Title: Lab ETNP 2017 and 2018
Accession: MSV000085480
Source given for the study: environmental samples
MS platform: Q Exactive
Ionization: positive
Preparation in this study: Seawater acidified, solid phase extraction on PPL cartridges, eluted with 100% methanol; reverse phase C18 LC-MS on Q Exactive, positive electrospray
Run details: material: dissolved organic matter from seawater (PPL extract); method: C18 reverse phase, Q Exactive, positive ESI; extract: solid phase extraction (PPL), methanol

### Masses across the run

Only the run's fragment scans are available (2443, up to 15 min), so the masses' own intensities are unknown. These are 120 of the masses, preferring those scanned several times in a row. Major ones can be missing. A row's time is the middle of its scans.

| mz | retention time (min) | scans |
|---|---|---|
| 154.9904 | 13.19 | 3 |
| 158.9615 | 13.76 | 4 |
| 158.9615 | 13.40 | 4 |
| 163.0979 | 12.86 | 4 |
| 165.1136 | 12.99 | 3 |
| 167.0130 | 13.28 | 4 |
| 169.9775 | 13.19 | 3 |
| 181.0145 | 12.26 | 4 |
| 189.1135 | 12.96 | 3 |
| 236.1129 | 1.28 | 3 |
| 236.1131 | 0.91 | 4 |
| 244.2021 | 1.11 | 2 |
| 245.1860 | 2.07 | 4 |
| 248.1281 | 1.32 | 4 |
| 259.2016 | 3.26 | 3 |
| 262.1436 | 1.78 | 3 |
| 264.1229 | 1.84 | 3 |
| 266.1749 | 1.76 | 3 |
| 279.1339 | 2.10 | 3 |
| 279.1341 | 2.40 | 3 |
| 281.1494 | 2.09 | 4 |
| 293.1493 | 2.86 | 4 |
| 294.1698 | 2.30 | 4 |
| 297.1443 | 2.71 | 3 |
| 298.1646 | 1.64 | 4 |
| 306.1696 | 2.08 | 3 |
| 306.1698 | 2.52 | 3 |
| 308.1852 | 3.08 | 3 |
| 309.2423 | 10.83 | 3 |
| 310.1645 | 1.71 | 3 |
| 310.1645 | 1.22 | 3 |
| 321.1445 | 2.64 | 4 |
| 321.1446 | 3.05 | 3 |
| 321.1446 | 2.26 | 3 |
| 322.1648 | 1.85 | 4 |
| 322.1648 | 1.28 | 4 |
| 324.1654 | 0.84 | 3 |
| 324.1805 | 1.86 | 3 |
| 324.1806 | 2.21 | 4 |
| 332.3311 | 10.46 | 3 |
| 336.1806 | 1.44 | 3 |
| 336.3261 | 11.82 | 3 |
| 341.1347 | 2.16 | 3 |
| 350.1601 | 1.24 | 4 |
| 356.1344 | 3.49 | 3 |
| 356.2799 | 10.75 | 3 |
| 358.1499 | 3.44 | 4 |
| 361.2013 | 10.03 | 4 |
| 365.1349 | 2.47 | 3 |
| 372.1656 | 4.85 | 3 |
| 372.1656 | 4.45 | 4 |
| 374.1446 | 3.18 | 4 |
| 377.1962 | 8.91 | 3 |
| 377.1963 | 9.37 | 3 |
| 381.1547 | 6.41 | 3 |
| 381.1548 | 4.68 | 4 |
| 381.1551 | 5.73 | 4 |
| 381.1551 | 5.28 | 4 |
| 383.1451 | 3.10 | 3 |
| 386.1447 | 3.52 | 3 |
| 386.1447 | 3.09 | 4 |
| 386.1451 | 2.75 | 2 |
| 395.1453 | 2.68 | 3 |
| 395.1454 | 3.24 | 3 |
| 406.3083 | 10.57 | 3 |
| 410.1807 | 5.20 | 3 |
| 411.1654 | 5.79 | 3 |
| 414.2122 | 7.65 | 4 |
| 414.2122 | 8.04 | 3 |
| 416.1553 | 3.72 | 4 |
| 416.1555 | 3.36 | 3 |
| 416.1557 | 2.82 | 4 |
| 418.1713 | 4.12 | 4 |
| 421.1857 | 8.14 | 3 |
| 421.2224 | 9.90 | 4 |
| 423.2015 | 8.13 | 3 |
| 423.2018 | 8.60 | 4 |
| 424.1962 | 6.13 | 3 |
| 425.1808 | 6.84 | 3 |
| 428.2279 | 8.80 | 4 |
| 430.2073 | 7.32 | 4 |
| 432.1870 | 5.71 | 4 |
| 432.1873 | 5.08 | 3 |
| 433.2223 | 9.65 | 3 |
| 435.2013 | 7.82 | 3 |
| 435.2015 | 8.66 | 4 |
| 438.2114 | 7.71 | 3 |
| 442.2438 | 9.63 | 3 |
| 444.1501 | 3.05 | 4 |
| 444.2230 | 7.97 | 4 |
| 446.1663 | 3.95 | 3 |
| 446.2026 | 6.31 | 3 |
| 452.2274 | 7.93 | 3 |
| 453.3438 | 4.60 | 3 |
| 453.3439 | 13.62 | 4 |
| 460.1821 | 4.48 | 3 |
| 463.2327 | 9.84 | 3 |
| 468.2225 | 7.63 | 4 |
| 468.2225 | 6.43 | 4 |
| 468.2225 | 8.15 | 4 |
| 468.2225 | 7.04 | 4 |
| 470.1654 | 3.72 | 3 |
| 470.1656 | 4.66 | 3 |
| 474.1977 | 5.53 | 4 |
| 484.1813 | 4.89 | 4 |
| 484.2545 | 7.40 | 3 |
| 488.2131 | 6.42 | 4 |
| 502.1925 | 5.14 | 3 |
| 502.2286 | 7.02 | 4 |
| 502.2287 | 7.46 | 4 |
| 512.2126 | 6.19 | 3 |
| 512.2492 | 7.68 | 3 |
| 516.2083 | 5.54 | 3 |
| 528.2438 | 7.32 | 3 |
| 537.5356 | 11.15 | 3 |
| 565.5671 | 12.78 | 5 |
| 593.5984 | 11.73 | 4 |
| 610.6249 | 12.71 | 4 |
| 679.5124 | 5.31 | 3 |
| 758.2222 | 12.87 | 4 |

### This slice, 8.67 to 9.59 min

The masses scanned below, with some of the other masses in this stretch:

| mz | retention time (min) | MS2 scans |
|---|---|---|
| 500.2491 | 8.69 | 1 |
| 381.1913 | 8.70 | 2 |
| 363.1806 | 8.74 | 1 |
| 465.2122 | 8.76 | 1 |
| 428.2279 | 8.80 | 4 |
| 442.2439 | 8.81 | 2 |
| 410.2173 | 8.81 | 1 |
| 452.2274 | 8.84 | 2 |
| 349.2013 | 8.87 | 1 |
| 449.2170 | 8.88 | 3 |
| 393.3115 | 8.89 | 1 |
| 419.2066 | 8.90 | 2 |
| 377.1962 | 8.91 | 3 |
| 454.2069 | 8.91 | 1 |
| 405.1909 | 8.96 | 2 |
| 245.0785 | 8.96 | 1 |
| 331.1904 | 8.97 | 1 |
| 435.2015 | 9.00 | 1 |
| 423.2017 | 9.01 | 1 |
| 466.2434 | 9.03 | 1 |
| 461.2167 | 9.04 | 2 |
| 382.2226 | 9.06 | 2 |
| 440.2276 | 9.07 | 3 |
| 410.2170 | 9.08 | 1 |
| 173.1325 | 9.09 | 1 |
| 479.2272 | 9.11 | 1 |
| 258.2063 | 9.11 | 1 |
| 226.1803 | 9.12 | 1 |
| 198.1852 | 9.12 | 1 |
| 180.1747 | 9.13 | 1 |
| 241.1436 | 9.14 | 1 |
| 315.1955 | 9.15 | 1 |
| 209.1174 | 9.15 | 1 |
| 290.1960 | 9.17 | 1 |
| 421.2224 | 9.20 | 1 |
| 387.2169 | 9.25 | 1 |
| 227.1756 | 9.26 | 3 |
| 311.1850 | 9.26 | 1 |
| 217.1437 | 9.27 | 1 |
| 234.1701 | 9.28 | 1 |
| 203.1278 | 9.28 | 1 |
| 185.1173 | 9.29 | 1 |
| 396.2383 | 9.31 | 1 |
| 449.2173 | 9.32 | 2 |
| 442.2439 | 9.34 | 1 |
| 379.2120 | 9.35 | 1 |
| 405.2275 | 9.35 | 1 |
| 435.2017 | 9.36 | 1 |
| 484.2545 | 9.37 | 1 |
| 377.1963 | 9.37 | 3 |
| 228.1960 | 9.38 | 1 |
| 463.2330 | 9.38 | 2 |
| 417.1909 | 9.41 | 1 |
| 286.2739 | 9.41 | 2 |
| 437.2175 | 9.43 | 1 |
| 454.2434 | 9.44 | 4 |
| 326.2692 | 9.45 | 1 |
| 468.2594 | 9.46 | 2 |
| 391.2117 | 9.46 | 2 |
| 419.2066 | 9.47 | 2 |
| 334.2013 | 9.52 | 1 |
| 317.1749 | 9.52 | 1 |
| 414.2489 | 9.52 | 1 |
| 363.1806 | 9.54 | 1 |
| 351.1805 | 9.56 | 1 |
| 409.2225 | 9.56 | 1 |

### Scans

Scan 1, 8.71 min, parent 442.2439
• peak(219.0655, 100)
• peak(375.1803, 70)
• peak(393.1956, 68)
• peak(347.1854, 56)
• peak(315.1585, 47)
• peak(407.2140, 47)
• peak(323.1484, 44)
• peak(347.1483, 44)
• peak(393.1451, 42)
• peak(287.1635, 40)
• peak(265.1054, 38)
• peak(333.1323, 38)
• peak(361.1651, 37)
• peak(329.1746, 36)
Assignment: Likely formula C22H32O8 ([M+NH4]+, ion C22H36NO8+).
Fragment ions:
- 219.0655 = C12H11O4+
- 315.1585 = C19H23O4+
- 323.1484 = C17H23O6+
- 329.1746 = C20H25O4+
- 347.1483 = C19H23O6+
- 347.1854 = C20H27O5+
- 361.1651 = C20H25O6+
- 375.1803 = C21H27O6+

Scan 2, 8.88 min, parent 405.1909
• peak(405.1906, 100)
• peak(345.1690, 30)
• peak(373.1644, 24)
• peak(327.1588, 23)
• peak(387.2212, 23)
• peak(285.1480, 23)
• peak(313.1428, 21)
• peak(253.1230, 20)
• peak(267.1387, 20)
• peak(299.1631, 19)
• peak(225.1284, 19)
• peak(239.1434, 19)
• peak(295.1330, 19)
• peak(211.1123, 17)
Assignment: Ion formula C22H29O7+; adduct and structure open.
Fragment ions:
- 211.1123 = C15H15O+
- 225.1284 = C16H17O+
- 239.1434 = C17H19O+
- 253.1230 = C17H17O2+
- 267.1387 = C18H19O2+
- 285.1480 = C18H21O3+
- 295.1330 = C19H19O3+
- 299.1631 = C19H23O3+
- 313.1428 = C19H21O4+ (C3H8O3 lost)
- 327.1588 = C20H23O4+ (C2H6O3 lost)
- 345.1690 = C20H25O5+ (C2H4O2 lost)
- 373.1644 = C21H25O6+ (CH4O lost)
- 405.1906 = C22H29O7+ (precursor)

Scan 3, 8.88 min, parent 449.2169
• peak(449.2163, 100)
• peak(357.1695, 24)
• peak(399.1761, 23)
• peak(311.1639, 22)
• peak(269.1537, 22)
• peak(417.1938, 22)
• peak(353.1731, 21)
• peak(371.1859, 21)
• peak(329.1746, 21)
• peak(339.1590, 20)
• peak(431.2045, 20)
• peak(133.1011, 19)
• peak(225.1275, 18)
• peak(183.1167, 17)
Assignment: Ion formula C24H33O8+; adduct and structure open.
Fragment ions:
- 133.1011 = C10H13+
- 183.1167 = C14H15+
- 225.1275 = C16H17O+
- 269.1537 = C18H21O2+
- 311.1639 = C20H23O3+
- 329.1746 = C20H25O4+
- 339.1590 = C21H23O4+
- 357.1695 = C21H25O5+ (C3H8O3 lost)
- 371.1859 = C22H27O5+ (C2H6O3 lost)
- 449.2163 = C24H33O8+ (precursor)

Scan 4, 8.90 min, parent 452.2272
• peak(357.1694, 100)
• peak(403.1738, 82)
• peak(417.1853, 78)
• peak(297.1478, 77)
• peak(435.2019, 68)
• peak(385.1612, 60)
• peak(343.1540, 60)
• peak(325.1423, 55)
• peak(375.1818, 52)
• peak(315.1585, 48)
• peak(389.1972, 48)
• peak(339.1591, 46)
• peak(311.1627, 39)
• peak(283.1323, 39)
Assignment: Likely formula C23H30O8 ([M+NH4]+, ion C23H34NO8+). Likely class: Prenol lipids.
Fragment ions:
- 315.1585 = C19H23O4+
- 325.1423 = C20H21O4+
- 339.1591 = C21H23O4+
- 343.1540 = C20H23O5+
- 357.1694 = C21H25O5+
- 375.1818 = C21H27O6+ (C2H7NO2 lost)
- 389.1972 = C22H29O6+ (CH5NO2 lost)
- 403.1738 = C22H27O7+
- 435.2019 = C23H31O8+ (NH3 lost)

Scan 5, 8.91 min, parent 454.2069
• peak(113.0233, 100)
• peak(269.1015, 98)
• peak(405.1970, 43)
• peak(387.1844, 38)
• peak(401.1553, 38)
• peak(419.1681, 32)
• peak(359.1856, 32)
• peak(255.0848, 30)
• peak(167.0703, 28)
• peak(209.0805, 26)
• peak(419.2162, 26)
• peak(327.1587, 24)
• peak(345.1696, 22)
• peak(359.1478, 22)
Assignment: Likely formula C22H28O9 ([M+NH4]+, ion C22H32NO9+).
Fragment ions:
- 113.0233 = C5H5O3+
- 167.0703 = C9H11O3+
- 209.0805 = C11H13O4+
- 269.1015 = C13H17O6+
- 327.1587 = C20H23O4+
- 345.1696 = C20H25O5+
- 359.1478 = C20H23O6+
- 359.1856 = C21H27O5+ (CH5NO4 lost)

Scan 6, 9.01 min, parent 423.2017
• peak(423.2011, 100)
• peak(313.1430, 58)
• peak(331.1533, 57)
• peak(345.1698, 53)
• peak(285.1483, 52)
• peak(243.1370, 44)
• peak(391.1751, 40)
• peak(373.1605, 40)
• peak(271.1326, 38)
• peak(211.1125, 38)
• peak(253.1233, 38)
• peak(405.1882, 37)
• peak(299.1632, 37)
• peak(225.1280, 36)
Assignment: Likely formula C22H30O8 ([M+H]+, ion C22H31O8+).
Fragment ions:
- 211.1125 = C15H15O+
- 225.1280 = C16H17O+
- 243.1370 = C16H19O2+
- 271.1326 = C17H19O3+
- 285.1483 = C18H21O3+
- 299.1632 = C19H23O3+
- 313.1430 = C19H21O4+
- 331.1533 = C19H23O5+ (C3H8O3 lost)
- 345.1698 = C20H25O5+ (C2H6O3 lost)
- 391.1751 = C21H27O7+ (CH4O lost)
- 423.2011 = C22H31O8+ (precursor)

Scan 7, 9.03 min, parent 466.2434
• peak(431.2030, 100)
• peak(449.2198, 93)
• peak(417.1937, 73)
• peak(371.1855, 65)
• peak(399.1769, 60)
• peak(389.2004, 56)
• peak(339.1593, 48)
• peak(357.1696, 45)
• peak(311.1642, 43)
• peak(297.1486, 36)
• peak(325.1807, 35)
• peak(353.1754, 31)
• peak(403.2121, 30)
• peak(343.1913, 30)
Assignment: Likely formula C24H32O8 ([M+NH4]+, ion C24H36NO8+).
Fragment ions:
- 325.1807 = C21H25O3+
- 339.1593 = C21H23O4+
- 343.1913 = C21H27O4+
- 353.1754 = C22H25O4+
- 357.1696 = C21H25O5+
- 371.1855 = C22H27O5+
- 403.2121 = C23H31O6+ (CH5NO2 lost)

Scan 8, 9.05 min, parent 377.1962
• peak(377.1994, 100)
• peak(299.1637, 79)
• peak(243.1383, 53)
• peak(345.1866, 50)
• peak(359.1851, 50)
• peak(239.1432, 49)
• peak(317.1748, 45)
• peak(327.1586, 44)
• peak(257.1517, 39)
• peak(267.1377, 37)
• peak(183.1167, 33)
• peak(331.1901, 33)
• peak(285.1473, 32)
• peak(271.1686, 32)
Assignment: Neutral losses: H2O to 359.1851, CH2O2 to 331.1901, C2H4O2 to 317.1748. No confident formula. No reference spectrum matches.

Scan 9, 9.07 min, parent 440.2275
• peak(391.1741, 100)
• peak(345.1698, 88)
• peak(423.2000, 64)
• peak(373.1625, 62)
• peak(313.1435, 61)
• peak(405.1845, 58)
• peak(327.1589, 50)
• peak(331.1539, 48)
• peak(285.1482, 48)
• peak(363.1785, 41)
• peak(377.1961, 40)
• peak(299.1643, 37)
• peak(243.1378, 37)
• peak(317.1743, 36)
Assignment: Likely formula C22H30O8 ([M+NH4]+, ion C22H34NO8+).
Fragment ions:
- 243.1378 = C16H19O2+
- 299.1643 = C19H23O3+
- 313.1435 = C19H21O4+
- 317.1743 = C19H25O4+
- 327.1589 = C20H23O4+
- 331.1539 = C19H23O5+
- 345.1698 = C20H25O5+
- 377.1961 = C21H29O6+ (CH5NO2 lost)
- 391.1741 = C21H27O7+
- 423.2000 = C22H31O8+ (NH3 lost)

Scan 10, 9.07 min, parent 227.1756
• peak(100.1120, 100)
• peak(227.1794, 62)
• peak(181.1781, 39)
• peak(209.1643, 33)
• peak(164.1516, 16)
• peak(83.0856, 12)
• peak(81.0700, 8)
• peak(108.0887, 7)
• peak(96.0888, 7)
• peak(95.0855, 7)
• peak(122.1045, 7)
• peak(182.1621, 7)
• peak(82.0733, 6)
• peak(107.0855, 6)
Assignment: Neutral losses: H2O to 209.1643. Low-mass fragments fit 107.0855 C8H11+, 100.1120 C6H14N+, 95.0855 C7H11+, 83.0856 C6H11+, 81.0700 C6H9+. No confident formula. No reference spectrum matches.

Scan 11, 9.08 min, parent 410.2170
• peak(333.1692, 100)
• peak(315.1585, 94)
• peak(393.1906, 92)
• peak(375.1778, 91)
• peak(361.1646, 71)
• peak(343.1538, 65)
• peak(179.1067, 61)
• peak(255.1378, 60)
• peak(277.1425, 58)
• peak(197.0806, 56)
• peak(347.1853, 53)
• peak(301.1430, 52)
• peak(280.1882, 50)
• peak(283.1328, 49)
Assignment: Likely formula C21H28O7 ([M+NH4]+, ion C21H32NO7+).
Fragment ions:
- 179.1067 = C11H15O2+
- 197.0806 = C10H13O4+
- 277.1425 = C16H21O4+
- 283.1328 = C18H19O3+
- 301.1430 = C18H21O4+
- 315.1585 = C19H23O4+
- 333.1692 = C19H25O5+ (C2H7NO2 lost)
- 343.1538 = C20H23O5+
- 347.1853 = C20H27O5+ (CH5NO2 lost)
- 361.1646 = C20H25O6+
- 393.1906 = C21H29O7+ (NH3 lost)

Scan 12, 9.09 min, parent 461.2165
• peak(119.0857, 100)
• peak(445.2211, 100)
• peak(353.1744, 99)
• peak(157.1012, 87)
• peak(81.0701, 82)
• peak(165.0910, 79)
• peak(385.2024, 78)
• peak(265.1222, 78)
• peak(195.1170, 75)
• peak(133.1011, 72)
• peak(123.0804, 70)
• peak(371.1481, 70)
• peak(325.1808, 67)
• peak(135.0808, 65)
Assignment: Best ion formula, uncertain: C25H33O8+.
Fragment ions:
- 81.0701 = C6H9+
- 119.0857 = C9H11+
- 123.0804 = C8H11O+
- 133.1011 = C10H13+
- 135.0808 = C9H11O+
- 157.1012 = C12H13+
- 165.0910 = C10H13O2+
- 195.1170 = C15H15+
- 265.1222 = C18H17O2+
- 325.1808 = C21H25O3+
- 353.1744 = C22H25O4+
- 371.1481 = C21H23O6+ (C4H10O2 lost)
- 385.2024 = C23H29O5+ (C2H4O3 lost)

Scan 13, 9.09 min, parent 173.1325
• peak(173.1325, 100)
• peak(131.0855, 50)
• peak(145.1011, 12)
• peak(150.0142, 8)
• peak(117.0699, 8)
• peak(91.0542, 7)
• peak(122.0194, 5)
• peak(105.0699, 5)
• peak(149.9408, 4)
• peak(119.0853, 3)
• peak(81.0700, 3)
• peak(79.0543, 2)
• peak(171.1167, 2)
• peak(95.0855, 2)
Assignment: Ion formula C13H17+; adduct and structure open.
Fragment ions:
- 79.0543 = C6H7+ (C7H10 lost)
- 81.0700 = C6H9+ (C7H8 lost)
- 91.0542 = C7H7+ (C6H10 lost)
- 105.0699 = C8H9+ (C5H8 lost)
- 117.0699 = C9H9+ (C4H8 lost)
- 119.0853 = C9H11+ (C4H6 lost)
- 131.0855 = C10H11+ (C3H6 lost)
- 145.1011 = C11H13+ (C2H4 lost)
- 173.1325 = C13H17+ (precursor)

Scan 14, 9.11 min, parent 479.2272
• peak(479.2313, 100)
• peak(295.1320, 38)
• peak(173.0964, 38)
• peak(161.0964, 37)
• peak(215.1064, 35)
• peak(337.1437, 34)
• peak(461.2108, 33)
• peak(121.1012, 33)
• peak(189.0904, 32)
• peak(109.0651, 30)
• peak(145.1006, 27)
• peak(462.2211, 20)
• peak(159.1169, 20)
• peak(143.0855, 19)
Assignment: Best ion formula, uncertain: C25H35O9+.
Fragment ions:
- 109.0651 = C7H9O+
- 121.1012 = C9H13+
- 143.0855 = C11H11+
- 145.1006 = C11H13+
- 159.1169 = C12H15+
- 161.0964 = C11H13O+
- 173.0964 = C12H13O+
- 189.0904 = C12H13O2+
- 215.1064 = C14H15O2+
- 479.2313 = C25H35O9+ (precursor)

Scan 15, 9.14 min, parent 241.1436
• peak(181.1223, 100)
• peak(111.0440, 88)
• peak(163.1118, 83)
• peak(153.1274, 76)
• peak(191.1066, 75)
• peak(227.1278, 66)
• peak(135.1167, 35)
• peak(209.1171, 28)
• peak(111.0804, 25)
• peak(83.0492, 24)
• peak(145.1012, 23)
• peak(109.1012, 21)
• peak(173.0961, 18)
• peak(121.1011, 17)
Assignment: Likely formula C13H20O4 ([M+H]+, ion C13H21O4+).
Ranked candidates for C13H20O4 [M+H]+:
- methyl 7-(3-hydroxy-5-oxocyclopenten-1-yl)heptanoate, COC(=O)CCCCCCC1=CC(O)CC1=O, p=0.09
- methyl 7-(2,5-dioxocyclopentyl)heptanoate, COC(=O)CCCCCCC1C(=O)CCC1=O, p=0.09
- methyl 7-(2-methyl-5-oxo-2H-furan-4-yl)heptanoate, COC(=O)CCCCCCC1=CC(C)OC1=O, p=0.04
- methyl 7-(4-hydroxy-5-oxocyclopenten-1-yl)heptanoate, COC(=O)CCCCCCC1=CCC(O)C1=O, p=0.04
- none of these, p=0.74
Fragment ions:
- 83.0492 = C5H7O+
- 109.1012 = C8H13+
- 111.0440 = C6H7O2+
- 111.0804 = C7H11O+
- 121.1011 = C9H13+
- 135.1167 = C10H15+
- 145.1012 = C11H13+
- 153.1274 = C10H17O+ (C3H4O3 lost)
- 163.1118 = C11H15O+ (C2H6O3 lost)
- 173.0961 = C12H13O+
- 181.1223 = C11H17O2+ (C2H4O2 lost)
- 191.1066 = C12H15O2+
- 209.1171 = C12H17O3+ (CH4O lost)
- 227.1278 = C12H19O4+ (CH2 lost)

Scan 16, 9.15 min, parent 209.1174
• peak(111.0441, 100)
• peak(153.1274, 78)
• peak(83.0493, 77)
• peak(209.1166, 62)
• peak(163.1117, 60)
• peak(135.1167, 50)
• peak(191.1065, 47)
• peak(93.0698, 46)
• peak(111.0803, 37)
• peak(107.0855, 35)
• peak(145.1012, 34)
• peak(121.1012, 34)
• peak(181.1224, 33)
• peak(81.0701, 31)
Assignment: Ion formula C12H17O3+; adduct and structure open.
Fragment ions:
- 81.0701 = C6H9+
- 83.0493 = C5H7O+
- 93.0698 = C7H9+
- 107.0855 = C8H11+
- 111.0441 = C6H7O2+ (C6H10O lost)
- 111.0803 = C7H11O+ (C5H6O2 lost)
- 121.1012 = C9H13+ (C3H4O3 lost)
- 135.1167 = C10H15+ (C2H2O3 lost)
- 145.1012 = C11H13+ (CH2O2 + H2O lost)
- 153.1274 = C10H17O+ (C2O2 lost)
- 163.1117 = C11H15O+ (CH2O2 lost)
- 181.1224 = C11H17O2+ (CO lost)
- 191.1065 = C12H15O2+ (H2O lost)
- 209.1166 = C12H17O3+ (precursor)

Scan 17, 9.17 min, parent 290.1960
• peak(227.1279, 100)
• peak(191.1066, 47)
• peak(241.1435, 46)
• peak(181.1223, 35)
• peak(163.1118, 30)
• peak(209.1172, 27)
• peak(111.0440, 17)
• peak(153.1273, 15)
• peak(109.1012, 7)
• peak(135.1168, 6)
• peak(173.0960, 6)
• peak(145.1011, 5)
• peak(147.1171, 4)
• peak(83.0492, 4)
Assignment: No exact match. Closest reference: 4-Oxododecanedioic acid, O=C(O)CCCCCCCC(=O)CCC(=O)O ([M+NH4]+ 262.1649), shifted by +28.0313 (+C2H4). 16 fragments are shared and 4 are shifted. Likely C14H24O5, observed as [M+NH4]+. The scaffold is a hypothesis.
Fragment ions:
- 83.0492 = C5H7O+
- 109.1012 = C8H13+
- 111.0440 = C6H7O2+
- 135.1168 = C10H15+
- 145.1011 = C11H13+
- 147.1171 = C11H15+
- 153.1273 = C10H17O+
- 163.1118 = C11H15O+
- 173.0960 = C12H13O+
- 181.1223 = C11H17O2+
- 191.1066 = C12H15O2+
- 209.1172 = C12H17O3+
- 227.1279 = C12H19O4+

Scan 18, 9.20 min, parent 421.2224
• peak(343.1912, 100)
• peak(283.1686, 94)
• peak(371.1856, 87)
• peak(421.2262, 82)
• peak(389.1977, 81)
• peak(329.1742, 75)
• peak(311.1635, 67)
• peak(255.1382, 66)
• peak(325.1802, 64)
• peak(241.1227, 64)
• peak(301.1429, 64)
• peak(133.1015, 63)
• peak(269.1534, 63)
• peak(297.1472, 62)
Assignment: Best ion formula, uncertain: C23H33O7+.
Fragment ions:
- 133.1015 = C10H13+
- 241.1227 = C16H17O2+
- 255.1382 = C17H19O2+
- 269.1534 = C18H21O2+
- 283.1686 = C19H23O2+
- 301.1429 = C18H21O4+
- 311.1635 = C20H23O3+
- 325.1802 = C21H25O3+
- 329.1742 = C20H25O4+ (C3H8O3 lost)
- 343.1912 = C21H27O4+ (C2H6O3 lost)
- 371.1856 = C22H27O5+
- 421.2262 = C23H33O7+ (precursor)

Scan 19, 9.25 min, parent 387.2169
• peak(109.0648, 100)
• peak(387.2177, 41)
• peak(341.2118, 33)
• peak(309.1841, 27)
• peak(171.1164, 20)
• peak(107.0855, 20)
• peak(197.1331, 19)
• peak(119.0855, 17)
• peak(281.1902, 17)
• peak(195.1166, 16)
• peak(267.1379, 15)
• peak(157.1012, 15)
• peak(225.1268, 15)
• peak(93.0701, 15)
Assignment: Ion formula C23H31O5+; adduct and structure open.
Fragment ions:
- 93.0701 = C7H9+
- 107.0855 = C8H11+
- 109.0648 = C7H9O+
- 119.0855 = C9H11+
- 157.1012 = C12H13+
- 171.1164 = C13H15+
- 195.1166 = C15H15+
- 197.1331 = C15H17+
- 225.1268 = C16H17O+
- 267.1379 = C18H19O2+
- 281.1902 = C20H25O+
- 309.1841 = C21H25O2+ (C2H6O3 lost)
- 341.2118 = C22H29O3+ (CH2O2 lost)
- 387.2177 = C23H31O5+ (precursor)

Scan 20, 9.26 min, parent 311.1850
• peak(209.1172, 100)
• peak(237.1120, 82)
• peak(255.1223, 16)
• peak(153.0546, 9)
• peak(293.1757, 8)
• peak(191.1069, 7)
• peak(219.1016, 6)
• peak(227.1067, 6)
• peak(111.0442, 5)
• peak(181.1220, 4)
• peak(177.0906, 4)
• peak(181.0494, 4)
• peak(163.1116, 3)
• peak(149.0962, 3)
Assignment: Best ion formula, uncertain: C17H27O5+.
Fragment ions:
- 111.0442 = C6H7O2+
- 153.0546 = C8H9O3+
- 181.1220 = C11H17O2+
- 191.1069 = C12H15O2+
- 209.1172 = C12H17O3+
- 227.1067 = C15H15O2+
- 237.1120 = C13H17O4+ (C4H10O lost)
- 255.1223 = C13H19O5+ (C4H8 lost)
- 293.1757 = C17H25O4+ (H2O lost)

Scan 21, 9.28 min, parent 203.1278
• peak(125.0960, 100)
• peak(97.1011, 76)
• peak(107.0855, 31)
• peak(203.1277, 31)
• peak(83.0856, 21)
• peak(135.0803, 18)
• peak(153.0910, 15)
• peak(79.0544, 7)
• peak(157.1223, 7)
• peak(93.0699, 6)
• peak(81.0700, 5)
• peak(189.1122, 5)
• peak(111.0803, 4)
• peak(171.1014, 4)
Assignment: Ion formula C10H19O4+; adduct and structure open. Possibly formed in the source.
Fragment ions:
- 79.0544 = C6H7+
- 81.0700 = C6H9+
- 83.0856 = C6H11+
- 93.0699 = C7H9+
- 97.1011 = C7H13+
- 107.0855 = C8H11+
- 125.0960 = C8H13O+ (C2H6O3 lost)
- 135.0803 = C9H11O+
- 153.0910 = C9H13O2+
- 157.1223 = C9H17O2+ (CH2O2 lost)
- 189.1122 = C9H17O4+ (CH2 lost)
- 203.1277 = C10H19O4+ (precursor)

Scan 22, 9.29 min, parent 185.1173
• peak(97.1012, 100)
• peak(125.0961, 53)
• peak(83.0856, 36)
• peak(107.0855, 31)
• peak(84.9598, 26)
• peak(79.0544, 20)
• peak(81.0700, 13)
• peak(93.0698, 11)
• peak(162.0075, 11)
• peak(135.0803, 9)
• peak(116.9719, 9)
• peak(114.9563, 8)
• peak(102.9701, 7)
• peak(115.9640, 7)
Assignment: Ion formula C10H17O3+; adduct and structure open.
Fragment ions:
- 79.0544 = C6H7+
- 81.0700 = C6H9+
- 83.0856 = C6H11+
- 93.0698 = C7H9+ (C3H8O3 lost)
- 97.1012 = C7H13+ (C3H4O3 lost)
- 107.0855 = C8H11+ (C2H6O3 lost)
- 125.0961 = C8H13O+ (C2H4O2 lost)
- 135.0803 = C9H11O+

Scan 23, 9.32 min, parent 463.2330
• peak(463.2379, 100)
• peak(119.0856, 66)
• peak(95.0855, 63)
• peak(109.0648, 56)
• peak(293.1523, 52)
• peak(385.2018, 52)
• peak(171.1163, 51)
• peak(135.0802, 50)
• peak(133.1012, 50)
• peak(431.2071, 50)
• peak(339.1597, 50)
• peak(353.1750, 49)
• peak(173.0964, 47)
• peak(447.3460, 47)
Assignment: Ion formula C25H35O8+; adduct and structure open.
Fragment ions:
- 95.0855 = C7H11+
- 109.0648 = C7H9O+
- 119.0856 = C9H11+
- 133.1012 = C10H13+
- 135.0802 = C9H11O+
- 171.1163 = C13H15+
- 173.0964 = C12H13O+
- 353.1750 = C22H25O4+
- 385.2018 = C23H29O5+ (C2H6O3 lost)
- 431.2071 = C24H31O7+ (CH4O lost)
- 463.2379 = C25H35O8+ (precursor)

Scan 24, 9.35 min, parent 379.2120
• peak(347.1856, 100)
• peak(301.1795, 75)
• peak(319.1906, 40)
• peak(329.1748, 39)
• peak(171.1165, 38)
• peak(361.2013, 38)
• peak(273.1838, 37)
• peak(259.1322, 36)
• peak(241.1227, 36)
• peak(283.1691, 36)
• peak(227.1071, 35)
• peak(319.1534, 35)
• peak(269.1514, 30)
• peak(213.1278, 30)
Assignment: Likely formula C21H30O6 ([M+H]+, ion C21H31O6+).
Fragment ions:
- 171.1165 = C13H15+
- 213.1278 = C15H17O+
- 259.1322 = C16H19O3+
- 273.1838 = C18H25O2+
- 283.1691 = C19H23O2+
- 301.1795 = C19H25O3+ (C2H6O3 lost)
- 319.1534 = C18H23O5+ (C3H8O lost)
- 319.1906 = C19H27O4+ (C2H4O2 lost)
- 329.1748 = C20H25O4+
- 347.1856 = C20H27O5+ (CH4O lost)
- 361.2013 = C21H29O5+ (H2O lost)

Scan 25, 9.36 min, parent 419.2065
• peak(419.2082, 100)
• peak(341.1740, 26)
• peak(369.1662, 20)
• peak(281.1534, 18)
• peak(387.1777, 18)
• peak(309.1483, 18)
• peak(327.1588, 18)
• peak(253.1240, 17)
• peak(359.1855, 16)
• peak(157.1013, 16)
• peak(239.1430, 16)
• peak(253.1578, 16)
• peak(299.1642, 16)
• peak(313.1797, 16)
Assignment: Ion formula C23H31O7+; adduct and structure open.
Fragment ions:
- 157.1013 = C12H13+
- 239.1430 = C17H19O+
- 253.1578 = C18H21O+
- 281.1534 = C19H21O2+
- 299.1642 = C19H23O3+
- 309.1483 = C20H21O3+
- 313.1797 = C20H25O3+
- 327.1588 = C20H23O4+ (C3H8O3 lost)
- 341.1740 = C21H25O4+ (C2H6O3 lost)
- 359.1855 = C21H27O5+ (C2H4O2 lost)
- 419.2082 = C23H31O7+ (precursor)

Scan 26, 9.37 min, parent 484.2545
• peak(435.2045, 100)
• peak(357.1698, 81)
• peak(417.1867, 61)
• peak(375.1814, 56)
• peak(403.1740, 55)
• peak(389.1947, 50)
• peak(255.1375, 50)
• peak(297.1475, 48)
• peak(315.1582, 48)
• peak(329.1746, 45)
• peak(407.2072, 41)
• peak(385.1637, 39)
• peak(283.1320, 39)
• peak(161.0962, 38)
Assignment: Ion formula C24H38NO9+; adduct and structure open.
Fragment ions:
- 161.0962 = C11H13O+
- 255.1375 = C17H19O2+
- 357.1698 = C21H25O5+
- 375.1814 = C21H27O6+
- 385.1637 = C22H25O6+
- 389.1947 = C22H29O6+
- 403.1740 = C22H27O7+
- 407.2072 = C22H31O7+ (C2H7NO2 lost)

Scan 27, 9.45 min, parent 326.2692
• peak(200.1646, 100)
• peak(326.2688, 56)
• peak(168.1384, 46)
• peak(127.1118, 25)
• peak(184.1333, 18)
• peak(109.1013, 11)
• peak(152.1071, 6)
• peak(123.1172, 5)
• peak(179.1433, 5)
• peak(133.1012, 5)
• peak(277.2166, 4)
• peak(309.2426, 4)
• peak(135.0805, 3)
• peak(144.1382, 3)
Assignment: Likely formula C19H35NO3 ([M+H]+, ion C19H36NO3+).
Fragment ions:
- 109.1013 = C8H13+
- 123.1172 = C9H15+
- 127.1118 = C8H15O+
- 133.1012 = C10H13+
- 152.1071 = C9H14NO+
- 168.1384 = C10H18NO+
- 179.1433 = C12H19O+
- 184.1333 = C10H18NO2+
- 200.1646 = C11H22NO2+
- 277.2166 = C18H29O2+
- 309.2426 = C19H33O3+ (NH3 lost)
- 326.2688 = C19H36NO3+ (precursor)

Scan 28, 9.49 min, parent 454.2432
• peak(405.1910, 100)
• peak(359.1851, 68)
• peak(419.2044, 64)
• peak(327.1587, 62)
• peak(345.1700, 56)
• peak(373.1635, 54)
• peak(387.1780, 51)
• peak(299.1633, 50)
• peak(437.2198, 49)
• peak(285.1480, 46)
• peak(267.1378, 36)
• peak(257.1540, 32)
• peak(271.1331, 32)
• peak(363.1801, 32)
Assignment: Likely formula C23H32O8 ([M+NH4]+, ion C23H36NO8+).
Fragment ions:
- 257.1540 = C17H21O2+
- 327.1587 = C20H23O4+
- 345.1700 = C20H25O5+
- 359.1851 = C21H27O5+
- 363.1801 = C20H27O6+ (C3H9NO2 lost)
- 373.1635 = C21H25O6+
- 405.1910 = C22H29O7+

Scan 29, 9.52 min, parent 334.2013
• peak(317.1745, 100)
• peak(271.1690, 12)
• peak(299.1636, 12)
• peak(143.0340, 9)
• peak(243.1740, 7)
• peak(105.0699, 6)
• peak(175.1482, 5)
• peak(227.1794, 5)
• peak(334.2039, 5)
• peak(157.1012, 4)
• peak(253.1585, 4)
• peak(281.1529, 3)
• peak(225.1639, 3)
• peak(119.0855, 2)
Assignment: Likely formula C19H24O4 ([M+NH4]+, ion C19H28NO4+).
Fragment ions:
- 105.0699 = C8H9+
- 143.0340 = C6H7O4+
- 175.1482 = C13H19+
- 227.1794 = C17H23+
- 243.1740 = C17H23O+ (C2H5NO3 lost)
- 271.1690 = C18H23O2+ (CH5NO2 lost)
- 299.1636 = C19H23O3+ (H2O + NH3 lost)
- 317.1745 = C19H25O4+ (NH3 lost)
- 334.2039 = C19H28NO4+ (precursor)

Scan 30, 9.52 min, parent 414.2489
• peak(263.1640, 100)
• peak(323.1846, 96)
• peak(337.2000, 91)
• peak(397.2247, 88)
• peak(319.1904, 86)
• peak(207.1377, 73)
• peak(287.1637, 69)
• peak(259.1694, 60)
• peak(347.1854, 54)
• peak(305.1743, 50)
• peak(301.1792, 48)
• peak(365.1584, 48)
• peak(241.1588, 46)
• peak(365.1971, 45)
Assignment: Likely formula C21H32O7 ([M+NH4]+, ion C21H36NO7+).
Fragment ions:
- 207.1377 = C13H19O2+
- 263.1640 = C16H23O3+
- 287.1637 = C18H23O3+
- 301.1792 = C19H25O3+
- 305.1743 = C18H25O4+
- 319.1904 = C19H27O4+
- 323.1846 = C18H27O5+ (C3H9NO2 lost)
- 337.2000 = C19H29O5+ (C2H7NO2 lost)
- 347.1854 = C20H27O5+
- 365.1971 = C20H29O6+

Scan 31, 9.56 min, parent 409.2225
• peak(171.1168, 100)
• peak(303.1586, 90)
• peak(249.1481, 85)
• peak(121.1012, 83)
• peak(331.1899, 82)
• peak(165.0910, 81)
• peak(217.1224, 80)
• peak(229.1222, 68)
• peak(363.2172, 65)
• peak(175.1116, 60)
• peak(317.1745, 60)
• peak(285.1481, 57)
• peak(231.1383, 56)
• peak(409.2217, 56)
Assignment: Likely formula C22H32O7 ([M+H]+, ion C22H33O7+).
Fragment ions:
- 121.1012 = C9H13+
- 165.0910 = C10H13O2+
- 171.1168 = C13H15+
- 175.1116 = C12H15O+
- 217.1224 = C14H17O2+
- 229.1222 = C15H17O2+
- 231.1383 = C15H19O2+
- 249.1481 = C15H21O3+
- 303.1586 = C18H23O4+
- 317.1745 = C19H25O4+ (C3H8O3 lost)
- 331.1899 = C20H27O4+ (C2H6O3 lost)
- 363.2172 = C21H31O5+ (CH2O2 lost)
- 409.2217 = C22H33O7+ (precursor)

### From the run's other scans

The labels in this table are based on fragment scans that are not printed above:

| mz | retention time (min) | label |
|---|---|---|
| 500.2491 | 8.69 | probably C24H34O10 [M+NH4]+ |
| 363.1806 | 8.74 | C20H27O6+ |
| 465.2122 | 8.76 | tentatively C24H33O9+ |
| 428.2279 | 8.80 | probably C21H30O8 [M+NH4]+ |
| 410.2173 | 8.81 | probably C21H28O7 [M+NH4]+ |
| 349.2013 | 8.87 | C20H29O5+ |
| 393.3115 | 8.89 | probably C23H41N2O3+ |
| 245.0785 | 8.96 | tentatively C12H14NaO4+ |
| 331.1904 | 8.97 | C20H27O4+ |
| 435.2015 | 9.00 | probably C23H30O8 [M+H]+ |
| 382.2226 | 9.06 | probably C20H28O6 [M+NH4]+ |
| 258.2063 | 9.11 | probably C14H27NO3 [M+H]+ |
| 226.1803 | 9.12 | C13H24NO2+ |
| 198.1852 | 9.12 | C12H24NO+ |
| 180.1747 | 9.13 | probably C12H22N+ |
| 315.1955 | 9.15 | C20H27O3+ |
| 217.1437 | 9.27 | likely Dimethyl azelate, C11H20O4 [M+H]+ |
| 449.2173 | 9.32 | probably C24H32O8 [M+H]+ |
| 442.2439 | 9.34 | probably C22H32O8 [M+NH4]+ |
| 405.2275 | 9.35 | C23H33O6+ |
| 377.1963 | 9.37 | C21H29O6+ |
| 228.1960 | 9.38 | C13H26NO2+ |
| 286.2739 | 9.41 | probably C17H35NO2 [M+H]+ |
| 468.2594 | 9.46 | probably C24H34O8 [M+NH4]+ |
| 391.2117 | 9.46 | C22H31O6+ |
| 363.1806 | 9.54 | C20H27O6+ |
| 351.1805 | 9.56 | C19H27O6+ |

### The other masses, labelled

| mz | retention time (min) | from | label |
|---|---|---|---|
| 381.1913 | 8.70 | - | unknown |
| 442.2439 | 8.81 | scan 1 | probably C22H32O8 [M+NH4]+ |
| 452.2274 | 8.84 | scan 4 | probably C23H30O8 [M+NH4]+ |
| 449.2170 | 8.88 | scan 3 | C24H33O8+ |
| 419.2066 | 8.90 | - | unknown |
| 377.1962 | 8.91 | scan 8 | unknown |
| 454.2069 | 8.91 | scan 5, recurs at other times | probably C22H28O9 [M+NH4]+ (perhaps background, or a peak's tail) |
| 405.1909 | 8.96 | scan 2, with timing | probably [M+H-H2O]+ of the molecule that gives 423.2017 (C22H30O8) |
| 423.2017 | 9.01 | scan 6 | probably C22H30O8 [M+H]+ |
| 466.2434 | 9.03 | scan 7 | probably C24H32O8 [M+NH4]+ |
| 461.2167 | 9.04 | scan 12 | tentatively C25H33O8+ |
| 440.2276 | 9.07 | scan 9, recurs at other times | probably C22H30O8 [M+NH4]+ (perhaps background, or a peak's tail) |
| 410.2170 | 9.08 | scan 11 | probably C21H28O7 [M+NH4]+ |
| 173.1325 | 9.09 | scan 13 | C13H17+ |
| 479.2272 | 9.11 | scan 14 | tentatively C25H35O9+ |
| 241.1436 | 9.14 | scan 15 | probably C13H20O4 [M+H]+ |
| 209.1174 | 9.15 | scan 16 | C12H17O3+ |
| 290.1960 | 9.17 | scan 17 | probably C14H24O5 [M+NH4]+ |
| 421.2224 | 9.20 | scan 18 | tentatively C23H33O7+ |
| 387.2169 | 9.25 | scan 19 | C23H31O5+ |
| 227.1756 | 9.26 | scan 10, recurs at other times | unknown (perhaps background, or a peak's tail) |
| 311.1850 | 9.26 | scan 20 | tentatively C17H27O5+ |
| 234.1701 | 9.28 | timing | probably [M+NH4]+ of the molecule that gives 217.1437 (likely Dimethyl azelate) |
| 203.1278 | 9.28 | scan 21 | C10H19O4+ |
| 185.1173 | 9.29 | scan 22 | C10H17O3+ |
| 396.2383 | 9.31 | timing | probably [M+NH4]+ of the molecule that gives 379.2120 (C21H30O6) |
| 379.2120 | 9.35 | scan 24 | probably C21H30O6 [M+H]+ |
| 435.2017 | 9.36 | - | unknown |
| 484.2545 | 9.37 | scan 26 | C24H38NO9+ |
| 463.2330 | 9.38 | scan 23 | C25H35O8+ |
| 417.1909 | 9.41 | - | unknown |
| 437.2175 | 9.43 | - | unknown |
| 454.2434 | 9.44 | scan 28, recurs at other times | probably C23H32O8 [M+NH4]+ (perhaps background, or a peak's tail) |
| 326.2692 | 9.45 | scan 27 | probably C19H35NO3 [M+H]+ |
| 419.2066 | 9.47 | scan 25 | C23H31O7+ |
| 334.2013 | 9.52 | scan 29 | probably C19H24O4 [M+NH4]+ |
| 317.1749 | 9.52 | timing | probably [M+H]+ of the molecule that gives 334.2013 (C19H24O4) |
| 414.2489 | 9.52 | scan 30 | probably C21H32O7 [M+NH4]+ |
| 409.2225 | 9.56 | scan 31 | probably C22H32O7 [M+H]+ |

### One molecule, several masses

- At 9.01 min, 2 masses probably come from one molecule, C22H30O8: 423.2017 [M+H]+ and 405.1909 [M+H-H2O]+.
- At 9.27 min, 2 masses probably come from one molecule, likely Dimethyl azelate (C11H20O4): 217.1437 [M+H]+ and 234.1701 [M+NH4]+.
- At 9.35 min, 2 masses probably come from one molecule, C21H30O6: 379.2120 [M+H]+ and 396.2383 [M+NH4]+.
- At 9.52 min, 2 masses probably come from one molecule, C19H24O4: 334.2013 [M+NH4]+ and 317.1749 [M+H]+.